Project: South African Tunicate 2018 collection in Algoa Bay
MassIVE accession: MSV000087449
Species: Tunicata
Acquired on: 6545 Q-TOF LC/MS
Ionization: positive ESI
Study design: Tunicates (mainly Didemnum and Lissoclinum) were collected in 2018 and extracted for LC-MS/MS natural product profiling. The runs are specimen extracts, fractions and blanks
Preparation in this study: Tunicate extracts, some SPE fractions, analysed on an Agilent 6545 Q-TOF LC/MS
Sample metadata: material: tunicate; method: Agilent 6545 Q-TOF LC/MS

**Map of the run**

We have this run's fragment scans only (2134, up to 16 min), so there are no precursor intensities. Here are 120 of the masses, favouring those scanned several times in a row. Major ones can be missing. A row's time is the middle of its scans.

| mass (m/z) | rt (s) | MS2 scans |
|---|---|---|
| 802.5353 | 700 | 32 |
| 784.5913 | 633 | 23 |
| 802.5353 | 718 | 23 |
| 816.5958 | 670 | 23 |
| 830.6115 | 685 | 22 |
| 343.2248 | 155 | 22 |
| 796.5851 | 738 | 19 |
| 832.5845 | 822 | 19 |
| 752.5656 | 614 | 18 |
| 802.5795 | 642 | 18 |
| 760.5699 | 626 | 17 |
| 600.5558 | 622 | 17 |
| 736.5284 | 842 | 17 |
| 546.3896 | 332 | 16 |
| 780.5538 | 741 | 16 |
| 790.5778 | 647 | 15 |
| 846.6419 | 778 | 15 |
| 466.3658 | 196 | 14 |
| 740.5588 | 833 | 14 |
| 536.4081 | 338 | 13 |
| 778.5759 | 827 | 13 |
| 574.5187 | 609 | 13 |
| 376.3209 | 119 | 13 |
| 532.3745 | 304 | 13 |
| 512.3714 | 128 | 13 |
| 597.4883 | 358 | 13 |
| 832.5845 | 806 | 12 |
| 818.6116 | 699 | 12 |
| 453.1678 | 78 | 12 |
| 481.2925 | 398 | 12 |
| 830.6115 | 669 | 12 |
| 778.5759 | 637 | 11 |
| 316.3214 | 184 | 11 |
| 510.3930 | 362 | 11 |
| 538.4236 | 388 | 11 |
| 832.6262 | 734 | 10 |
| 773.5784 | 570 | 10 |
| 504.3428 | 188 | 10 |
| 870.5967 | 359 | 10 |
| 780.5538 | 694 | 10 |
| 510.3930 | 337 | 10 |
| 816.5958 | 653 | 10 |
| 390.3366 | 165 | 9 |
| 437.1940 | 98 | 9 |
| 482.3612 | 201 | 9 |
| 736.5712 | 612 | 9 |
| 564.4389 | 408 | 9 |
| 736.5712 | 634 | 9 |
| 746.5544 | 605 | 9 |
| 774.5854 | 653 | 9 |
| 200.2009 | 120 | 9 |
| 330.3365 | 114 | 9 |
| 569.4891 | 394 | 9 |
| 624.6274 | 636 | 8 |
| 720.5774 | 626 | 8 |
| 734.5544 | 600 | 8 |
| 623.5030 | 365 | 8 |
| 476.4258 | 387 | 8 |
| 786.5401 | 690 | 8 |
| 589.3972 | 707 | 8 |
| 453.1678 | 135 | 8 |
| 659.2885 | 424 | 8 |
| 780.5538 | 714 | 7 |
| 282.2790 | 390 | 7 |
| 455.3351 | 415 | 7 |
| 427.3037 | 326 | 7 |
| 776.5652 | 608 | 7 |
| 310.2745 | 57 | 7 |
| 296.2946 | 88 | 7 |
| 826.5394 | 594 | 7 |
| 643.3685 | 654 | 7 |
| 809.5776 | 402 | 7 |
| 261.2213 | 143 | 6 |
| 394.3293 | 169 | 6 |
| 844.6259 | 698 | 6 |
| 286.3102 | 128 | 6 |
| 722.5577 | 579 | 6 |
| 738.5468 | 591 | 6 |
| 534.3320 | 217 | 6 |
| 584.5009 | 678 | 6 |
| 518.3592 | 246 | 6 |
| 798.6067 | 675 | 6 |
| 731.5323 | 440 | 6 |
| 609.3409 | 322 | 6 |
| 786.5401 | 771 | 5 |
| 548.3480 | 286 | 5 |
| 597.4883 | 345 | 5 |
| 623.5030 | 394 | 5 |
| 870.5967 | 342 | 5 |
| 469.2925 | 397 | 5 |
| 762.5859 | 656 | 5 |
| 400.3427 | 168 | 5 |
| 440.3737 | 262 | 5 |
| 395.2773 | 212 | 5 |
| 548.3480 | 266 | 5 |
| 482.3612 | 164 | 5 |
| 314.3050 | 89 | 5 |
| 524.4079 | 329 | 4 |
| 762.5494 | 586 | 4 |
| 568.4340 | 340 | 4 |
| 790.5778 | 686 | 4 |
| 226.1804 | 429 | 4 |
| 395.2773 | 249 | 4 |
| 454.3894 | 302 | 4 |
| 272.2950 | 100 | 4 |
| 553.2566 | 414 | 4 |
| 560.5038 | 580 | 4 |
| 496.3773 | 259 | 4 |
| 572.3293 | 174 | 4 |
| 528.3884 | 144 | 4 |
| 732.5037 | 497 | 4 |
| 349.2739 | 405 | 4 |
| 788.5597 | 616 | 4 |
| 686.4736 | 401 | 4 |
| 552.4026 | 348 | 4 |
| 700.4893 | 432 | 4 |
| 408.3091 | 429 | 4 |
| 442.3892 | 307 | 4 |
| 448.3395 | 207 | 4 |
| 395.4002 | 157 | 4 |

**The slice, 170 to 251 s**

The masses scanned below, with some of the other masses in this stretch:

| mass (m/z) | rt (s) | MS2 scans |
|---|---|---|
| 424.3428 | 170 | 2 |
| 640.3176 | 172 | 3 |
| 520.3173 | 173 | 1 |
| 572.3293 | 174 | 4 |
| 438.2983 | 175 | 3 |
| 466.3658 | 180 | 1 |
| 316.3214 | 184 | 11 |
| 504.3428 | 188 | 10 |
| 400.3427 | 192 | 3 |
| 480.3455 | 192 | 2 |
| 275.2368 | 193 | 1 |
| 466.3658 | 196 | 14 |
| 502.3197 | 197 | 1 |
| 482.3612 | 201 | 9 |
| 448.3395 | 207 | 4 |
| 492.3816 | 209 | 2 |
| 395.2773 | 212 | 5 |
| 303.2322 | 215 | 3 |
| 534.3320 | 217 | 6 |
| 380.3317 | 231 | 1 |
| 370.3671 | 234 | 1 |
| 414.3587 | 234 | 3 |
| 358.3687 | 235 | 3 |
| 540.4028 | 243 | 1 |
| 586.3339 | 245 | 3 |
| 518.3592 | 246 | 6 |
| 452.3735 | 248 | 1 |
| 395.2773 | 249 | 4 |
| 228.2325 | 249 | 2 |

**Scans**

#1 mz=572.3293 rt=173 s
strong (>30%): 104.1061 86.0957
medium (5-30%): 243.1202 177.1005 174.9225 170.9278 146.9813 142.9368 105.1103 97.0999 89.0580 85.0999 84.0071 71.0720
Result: Small ions: 104.1061 C5H14NO+, 86.0957 C5H12N+, 84.0071 C3H2NO2+. Often a marker: 104.1061 (choline), 86.0957 (leucine or isoleucine immonium); isomers are possible.

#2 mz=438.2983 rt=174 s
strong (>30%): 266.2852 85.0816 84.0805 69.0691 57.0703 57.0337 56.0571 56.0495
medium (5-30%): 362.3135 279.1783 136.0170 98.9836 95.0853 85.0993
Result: Tentative composition C21H45NO6P+. This scan alone may not settle the call.
Fragment ions:
  56.0495 C3H6N+
  57.0337 C3H5O+
  57.0703 C4H9+
  69.0691 C5H9+
  84.0805 C5H10N+
  95.0853 C7H11+
  98.9836 H4O4P+
  266.2852 C18H36N+

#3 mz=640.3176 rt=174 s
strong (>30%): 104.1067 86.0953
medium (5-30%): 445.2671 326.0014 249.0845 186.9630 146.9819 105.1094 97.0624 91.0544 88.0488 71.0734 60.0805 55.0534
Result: Small ions: 104.1067 C5H14NO+, 91.0544 C7H7+, 60.0805 C3H10N+, 55.0534 C4H7+. Often a marker: 104.1067 (choline); isomers are possible.

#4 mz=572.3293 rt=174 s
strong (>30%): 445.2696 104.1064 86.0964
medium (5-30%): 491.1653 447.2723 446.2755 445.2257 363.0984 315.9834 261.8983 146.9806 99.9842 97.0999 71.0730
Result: Small ions: 104.1064 C5H14NO+, 86.0964 C5H12N+. Often a marker: 104.1064 (choline), 86.0964 (leucine or isoleucine immonium); isomers are possible.

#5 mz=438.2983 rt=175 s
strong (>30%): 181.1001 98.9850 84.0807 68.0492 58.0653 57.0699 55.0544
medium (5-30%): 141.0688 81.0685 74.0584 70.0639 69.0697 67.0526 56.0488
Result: Tentative composition C21H45NO6P+. This scan alone may not settle the call.
Fragment ions:
  55.0544 C4H7+
  56.0488 C3H6N+
  57.0699 C4H9+
  58.0653 C3H8N+
  68.0492 C4H6N+
  69.0697 C5H9+
  84.0807 C5H10N+
  98.9850 H4O4P+
  181.1001 C14H13+

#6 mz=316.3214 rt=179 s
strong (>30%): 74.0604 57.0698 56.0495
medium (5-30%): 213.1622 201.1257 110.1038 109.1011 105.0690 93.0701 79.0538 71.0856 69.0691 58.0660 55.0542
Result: Likely formula C19H41NO2 ([M+H]+, ion C19H42NO2+). This scan alone may not settle the call.
Fragment ions:
  55.0542 C4H7+
  56.0495 C3H6N+
  57.0698 C4H9+
  58.0660 C3H8N+
  69.0691 C5H9+
  71.0856 C5H11+
  74.0604 C3H8NO+
  79.0538 C6H7+
  93.0701 C7H9+
  109.1011 C8H13+
Ranked candidates for C19H41NO2 [M+H]+:
  1-O-hexadecyl-2-amino-glycerol, CCCCCCCCCCCCCCCCOCC(N)CO, p=31%
  not listed, p=69%

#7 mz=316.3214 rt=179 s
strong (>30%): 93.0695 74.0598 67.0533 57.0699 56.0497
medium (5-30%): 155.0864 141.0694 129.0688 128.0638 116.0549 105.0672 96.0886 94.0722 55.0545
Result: Tentative composition C19H42NO2+.
Fragment ions:
  55.0545 C4H7+
  56.0497 C3H6N+
  57.0699 C4H9+
  67.0533 C5H7+
  74.0598 C3H8NO+
  93.0695 C7H9+
Ranked candidates for C19H41NO2 [M+H]+:
  1-O-hexadecyl-2-amino-glycerol, CCCCCCCCCCCCCCCCOCC(N)CO, p=31%
  not listed, p=69%

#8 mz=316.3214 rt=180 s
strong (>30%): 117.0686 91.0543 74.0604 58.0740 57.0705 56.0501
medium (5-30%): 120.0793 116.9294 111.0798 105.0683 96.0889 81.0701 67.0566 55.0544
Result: Likely formula C19H41NO2 ([M+H]+, ion C19H42NO2+).

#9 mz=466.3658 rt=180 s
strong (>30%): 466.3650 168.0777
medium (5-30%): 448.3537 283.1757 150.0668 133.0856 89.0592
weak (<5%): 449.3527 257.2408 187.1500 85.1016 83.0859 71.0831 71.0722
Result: Likely formula C24H52NO5P ([M+H]+, ion C24H53NO5P+). This scan alone may not settle the call.
Fragment ions:
  83.0859 C6H11+
  85.1016 C6H13+
  168.0777 C5H15NO3P+
  448.3537 C24H51NO4P+ loss of H2O
  466.3650 C24H53NO5P+ precursor
Ranked candidates for C24H52NO5P [M+H]+:
  CCCCCCCCCCCCCCCCOCC(O)COP(=O)([O-])CC[N+](C)(C)C (in silico), p=15%
  not listed, p=85%

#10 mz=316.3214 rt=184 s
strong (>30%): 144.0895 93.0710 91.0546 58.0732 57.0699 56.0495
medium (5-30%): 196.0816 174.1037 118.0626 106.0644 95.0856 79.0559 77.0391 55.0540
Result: Tentative composition C19H42NO2+.

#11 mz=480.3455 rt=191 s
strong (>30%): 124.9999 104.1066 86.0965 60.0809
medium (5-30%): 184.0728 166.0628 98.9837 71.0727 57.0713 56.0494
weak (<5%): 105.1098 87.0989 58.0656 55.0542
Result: The ion is C24H51NO6P+. Likely class: Glycerophospholipids.
Fragment ions:
  55.0542 C4H7+
  56.0494 C3H6N+
  58.0656 C3H8N+
  60.0809 C3H10N+
  86.0965 C5H12N+
  98.9837 H4O4P+
  104.1066 C5H14NO+
  124.9999 C2H6O4P+
  166.0628 C5H13NO3P+

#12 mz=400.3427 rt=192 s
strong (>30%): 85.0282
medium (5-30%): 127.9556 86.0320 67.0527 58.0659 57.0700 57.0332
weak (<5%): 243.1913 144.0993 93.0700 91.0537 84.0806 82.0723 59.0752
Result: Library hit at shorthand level: CAR 16:0 | C23H45NO4 | [M+H]+. The spectrum gives chain length, not branching or attachment site.
Fragment ions:
  57.0332 C3H5O+
  57.0700 C4H9+
  58.0659 C3H8N+
  84.0806 C5H10N+
  85.0282 C4H5O2+

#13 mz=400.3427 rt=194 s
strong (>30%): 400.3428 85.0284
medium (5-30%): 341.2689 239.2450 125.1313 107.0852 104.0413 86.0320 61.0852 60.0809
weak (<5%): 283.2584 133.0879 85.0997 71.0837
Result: Level 3: CAR 16:0 | C23H45NO4 | [M+H]+. Branching and the place of the chain on the backbone are not determined.
Fragment ions:
  60.0809 C3H10N+
  85.0284 C4H5O2+
  107.0852 C8H11+
  341.2689 C20H37O4+ loss of C3H9N
  400.3428 C23H46NO4+ precursor

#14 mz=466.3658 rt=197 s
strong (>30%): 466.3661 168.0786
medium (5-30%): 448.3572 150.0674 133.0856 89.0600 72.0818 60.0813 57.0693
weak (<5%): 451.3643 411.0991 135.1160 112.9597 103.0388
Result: Likely formula C24H52NO5P ([M+H]+, ion C24H53NO5P+). This scan alone may not settle the call.
Fragment ions:
  57.0693 C4H9+
  60.0813 C3H10N+
  135.1160 C10H15+
  168.0786 C5H15NO3P+
  448.3572 C24H51NO4P+ loss of H2O
  466.3661 C24H53NO5P+ precursor
Ranked candidates for C24H52NO5P [M+H]+:
  CCCCCCCCCCCCCCCCOCC(O)COP(=O)([O-])CC[N+](C)(C)C (in silico), p=17%
  not listed, p=83%

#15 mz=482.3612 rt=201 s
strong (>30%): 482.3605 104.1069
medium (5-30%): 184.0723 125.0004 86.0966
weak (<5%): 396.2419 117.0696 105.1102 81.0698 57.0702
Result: C24H52NO6P, seen as [M+H]+: LPC O-16:0. Branching and the place of the chain on the backbone are not determined.
Fragment ions:
  57.0702 C4H9+
  86.0966 C5H12N+
  104.1069 C5H14NO+
  125.0004 C2H6O4P+
  482.3605 C24H53NO6P+ precursor

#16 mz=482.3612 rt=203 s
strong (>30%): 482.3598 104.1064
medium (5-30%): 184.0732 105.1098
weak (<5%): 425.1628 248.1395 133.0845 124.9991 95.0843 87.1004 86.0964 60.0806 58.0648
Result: Lipid LPC O-16:0 (C24H52NO6P, [M+H]+), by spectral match. Ambiguous: PC O-16:0 fits too. Compound class: ether lysophosphatidylcholine.
Fragment ions:
  60.0806 C3H10N+
  86.0964 C5H12N+
  104.1064 C5H14NO+
  124.9991 C2H6O4P+
  482.3598 C24H53NO6P+ precursor

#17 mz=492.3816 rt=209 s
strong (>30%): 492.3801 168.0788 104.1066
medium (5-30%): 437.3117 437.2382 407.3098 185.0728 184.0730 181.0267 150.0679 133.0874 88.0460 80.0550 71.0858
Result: Tentative composition C26H55NO5P+.
Fragment ions:
  71.0858 C5H11+
  104.1066 C5H14NO+
  168.0788 C5H15NO3P+
  181.0267 C5H10O5P+
  492.3801 C26H55NO5P+ precursor

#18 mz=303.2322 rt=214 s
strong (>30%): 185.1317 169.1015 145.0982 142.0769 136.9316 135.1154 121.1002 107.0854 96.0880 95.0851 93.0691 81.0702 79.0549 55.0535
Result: The ion is C20H31O2+.
Fragment ions:
  55.0535 C4H7+
  79.0549 C6H7+
  81.0702 C6H9+
  93.0691 C7H9+
  95.0851 C7H11+
  107.0854 C8H11+
  121.1002 C9H13+
  142.0769 C11H10+•
  185.1317 C14H17+
Ranked candidates for C20H30O2 [M+H]+:
  Norethandrolone, CCC1(O)CCC2C3CCC4=CC(=O)CCC4C3CCC21C, p=10%
  Mibolerone, CC1CC2=CC(=O)CCC2C2CCC3(C)C(CCC3(C)O)C12, p=6%
  not listed, p=84%

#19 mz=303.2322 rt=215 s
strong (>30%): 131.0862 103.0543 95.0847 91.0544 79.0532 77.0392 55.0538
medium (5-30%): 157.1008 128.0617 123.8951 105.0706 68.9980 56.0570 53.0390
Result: The ion is C20H31O2+.
Fragment ions:
  53.0390 C4H5+
  55.0538 C4H7+
  68.9980 C3HO2+
  77.0392 C6H5+
  79.0532 C6H7+
  91.0544 C7H7+
  95.0847 C7H11+
  103.0543 C8H7+
  105.0706 C8H9+
  128.0617 C10H8+•
  131.0862 C10H11+
  157.1008 C12H13+
Ranked candidates for C20H30O2 [M+H]+:
  Mibolerone, CC1CC2=CC(=O)CCC2C2CCC3(C)C(CCC3(C)O)C12, p=10%
  not listed, p=90%

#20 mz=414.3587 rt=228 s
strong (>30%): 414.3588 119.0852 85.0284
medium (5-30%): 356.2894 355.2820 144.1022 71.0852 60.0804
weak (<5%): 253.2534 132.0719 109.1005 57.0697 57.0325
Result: Lipid: CAR 17:0 (C24H47NO4, [M+H]+). The spectrum gives chain length, not branching or attachment site.
Fragment ions:
  57.0697 C4H9+
  60.0804 C3H10N+
  71.0852 C5H11+
  85.0284 C4H5O2+
  119.0852 C9H11+
  144.1022 C7H14NO2+
  355.2820 C21H39O4+ loss of C3H9N
  414.3588 C24H48NO4+ precursor

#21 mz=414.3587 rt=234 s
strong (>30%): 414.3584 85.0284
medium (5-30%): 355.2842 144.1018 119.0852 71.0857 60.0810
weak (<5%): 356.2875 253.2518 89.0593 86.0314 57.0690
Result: Lipid: CAR 17:0 (C24H47NO4, [M+H]+). Branching and the place of the chain on the backbone are not determined.
Fragment ions:
  60.0810 C3H10N+
  71.0857 C5H11+
  85.0284 C4H5O2+
  119.0852 C9H11+
  144.1018 C7H14NO2+
  355.2842 C21H39O4+ loss of C3H9N
  414.3584 C24H48NO4+ precursor

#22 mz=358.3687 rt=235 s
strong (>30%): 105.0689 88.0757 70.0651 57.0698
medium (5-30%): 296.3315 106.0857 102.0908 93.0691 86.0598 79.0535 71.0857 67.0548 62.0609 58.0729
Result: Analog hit: 2,2'-(Tetradecylimino)diethanol | CCCCCCCCCCCCCCN(CCO)CCO | [M+H]+ | delta +56.0626 | +C4H8. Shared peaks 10, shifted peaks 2. That gives C22H47NO2 ([M+H]+). The link is tentative.
Fragment ions:
  57.0698 C4H9+
  62.0609 C2H8NO+
  70.0651 C4H8N+
  71.0857 C5H11+
  86.0598 C4H8NO+
  88.0757 C4H10NO+
  102.0908 C5H12NO+
  106.0857 C4H12NO2+
  296.3315 C20H42N+ loss of C2H6O2

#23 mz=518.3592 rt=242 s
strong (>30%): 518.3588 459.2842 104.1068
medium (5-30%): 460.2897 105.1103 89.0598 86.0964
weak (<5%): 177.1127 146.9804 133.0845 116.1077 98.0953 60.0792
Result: The ion is C25H54NNaO6P+. Likely class: Glycerophospholipids.
Fragment ions:
  86.0964 C5H12N+
  104.1068 C5H14NO+
  459.2842 C22H45NaO6P+ loss of C3H9N
  518.3588 C25H54NNaO6P+ precursor

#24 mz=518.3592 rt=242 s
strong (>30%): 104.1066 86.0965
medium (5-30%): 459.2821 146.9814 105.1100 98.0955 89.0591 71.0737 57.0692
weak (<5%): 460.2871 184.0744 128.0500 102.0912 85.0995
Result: The ion is C25H54NNaO6P+. Likely class: Glycerophospholipids.
Fragment ions:
  57.0692 C4H9+
  86.0965 C5H12N+
  98.0955 C6H12N+
  104.1066 C5H14NO+
  146.9814 C2H5NaO4P+
  459.2821 C22H45NaO6P+ loss of C3H9N

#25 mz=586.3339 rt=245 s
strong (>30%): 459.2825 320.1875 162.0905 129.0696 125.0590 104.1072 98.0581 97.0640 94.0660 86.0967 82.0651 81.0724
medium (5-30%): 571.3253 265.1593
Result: Small ions: 129.0696 C10H9+, 104.1072 C5H14NO+, 86.0967 C5H12N+, 82.0651 C5H8N+. Often a marker: 104.1072 (choline), 86.0967 (leucine or isoleucine immonium); isomers are possible.

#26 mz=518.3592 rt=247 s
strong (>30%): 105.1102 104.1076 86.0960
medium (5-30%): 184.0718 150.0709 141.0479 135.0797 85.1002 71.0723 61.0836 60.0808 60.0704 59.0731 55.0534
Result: Tentatively the lipid LPC O-17:0 (C25H54NO6P, [M+Na]+). This scan alone may not settle the call.
Fragment ions:
  55.0534 C4H7+
  60.0808 C3H10N+
  85.1002 C6H13+
  86.0960 C5H12N+
  104.1076 C5H14NO+
  135.0797 C9H11O+

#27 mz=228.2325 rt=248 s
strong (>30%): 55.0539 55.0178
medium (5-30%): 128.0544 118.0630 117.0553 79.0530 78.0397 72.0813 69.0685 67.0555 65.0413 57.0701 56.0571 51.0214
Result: Likely formula C14H29NO ([M+H]+, ion C14H30NO+).
Fragment ions:
  55.0178 C3H3O+
  55.0539 C4H7+
  57.0701 C4H9+
  72.0813 C4H10N+
Ranked candidates for C14H29NO [M+H]+:
  Tetradecanamide, CCCCCCCCCCCCCC(N)=O, p=25%
  not listed, p=75%

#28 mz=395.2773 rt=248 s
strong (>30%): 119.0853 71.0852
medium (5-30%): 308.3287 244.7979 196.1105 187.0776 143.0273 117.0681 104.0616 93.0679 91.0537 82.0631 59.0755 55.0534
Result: Small ions: 119.0853 C9H11+, 91.0537 C7H7+, 71.0852 C5H11+, 55.0534 C4H7+. Often a marker: 91.0537 (benzyl or tropylium); isomers are possible.

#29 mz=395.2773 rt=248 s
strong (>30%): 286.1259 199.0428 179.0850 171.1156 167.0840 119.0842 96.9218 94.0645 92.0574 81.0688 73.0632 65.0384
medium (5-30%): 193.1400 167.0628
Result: Small ions: 94.0645 C6H8N+, 65.0384 C5H5+.

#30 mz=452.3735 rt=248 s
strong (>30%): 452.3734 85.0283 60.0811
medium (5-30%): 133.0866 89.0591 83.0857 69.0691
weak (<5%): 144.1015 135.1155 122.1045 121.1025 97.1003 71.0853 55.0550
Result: The ion is C27H50NO4+. Likely class: Fatty Acyls.
Fragment ions:
  55.0550 C4H7+
  60.0811 C3H10N+
  69.0691 C5H9+
  71.0853 C5H11+
  83.0857 C6H11+
  85.0283 C4H5O2+
  97.1003 C7H13+
  144.1015 C7H14NO2+
  452.3734 C27H50NO4+ precursor

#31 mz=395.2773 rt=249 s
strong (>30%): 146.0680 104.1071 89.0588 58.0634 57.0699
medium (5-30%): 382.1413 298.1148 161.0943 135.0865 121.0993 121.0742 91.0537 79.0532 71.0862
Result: Small ions: 104.1071 C5H14NO+, 91.0537 C7H7+, 89.0588 C4H9O2+, 71.0862 C5H11+, 57.0699 C4H9+. Often a marker: 104.1071 (choline), 91.0537 (benzyl or tropylium), 89.0588 (polyethylene glycol unit); isomers are possible.

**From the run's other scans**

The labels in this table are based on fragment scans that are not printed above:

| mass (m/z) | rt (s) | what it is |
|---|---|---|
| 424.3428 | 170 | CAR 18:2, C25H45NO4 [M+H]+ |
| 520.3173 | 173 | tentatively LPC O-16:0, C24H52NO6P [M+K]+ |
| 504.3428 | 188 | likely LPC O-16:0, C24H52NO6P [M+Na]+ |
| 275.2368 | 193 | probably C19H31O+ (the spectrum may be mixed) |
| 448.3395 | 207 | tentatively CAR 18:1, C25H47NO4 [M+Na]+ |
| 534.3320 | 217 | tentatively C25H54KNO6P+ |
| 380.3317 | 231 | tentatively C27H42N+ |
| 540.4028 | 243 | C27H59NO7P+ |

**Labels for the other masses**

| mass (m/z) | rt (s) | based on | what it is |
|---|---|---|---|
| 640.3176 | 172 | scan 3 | no label |
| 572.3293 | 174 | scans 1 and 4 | no label |
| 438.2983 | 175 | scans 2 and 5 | tentatively C21H45NO6P+ |
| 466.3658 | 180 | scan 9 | probably C24H52NO5P [M+H]+ |
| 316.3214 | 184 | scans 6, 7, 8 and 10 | probably C19H41NO2 [M+H]+ |
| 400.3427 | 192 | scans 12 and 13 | putatively CAR 16:0, C23H45NO4 [M+H]+ |
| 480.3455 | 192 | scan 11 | C24H51NO6P+ |
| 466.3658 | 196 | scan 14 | probably C24H52NO5P [M+H]+ |
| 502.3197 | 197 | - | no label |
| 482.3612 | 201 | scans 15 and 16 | putatively LPC O-16:0, C24H52NO6P [M+H]+ |
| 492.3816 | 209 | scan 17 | tentatively C26H55NO5P+ |
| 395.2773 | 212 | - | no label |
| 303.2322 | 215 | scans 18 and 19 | C20H31O2+ |
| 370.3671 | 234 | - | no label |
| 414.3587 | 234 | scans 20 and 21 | CAR 17:0, C24H47NO4 [M+H]+ |
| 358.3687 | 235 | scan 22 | probably C22H47NO2 [M+H]+ |
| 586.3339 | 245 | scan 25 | no label |
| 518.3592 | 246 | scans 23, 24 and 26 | tentatively LPC O-17:0, C25H54NO6P [M+Na]+ |
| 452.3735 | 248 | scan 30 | C27H50NO4+ |
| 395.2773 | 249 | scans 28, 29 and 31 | no label |
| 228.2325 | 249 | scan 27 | probably C14H29NO [M+H]+ |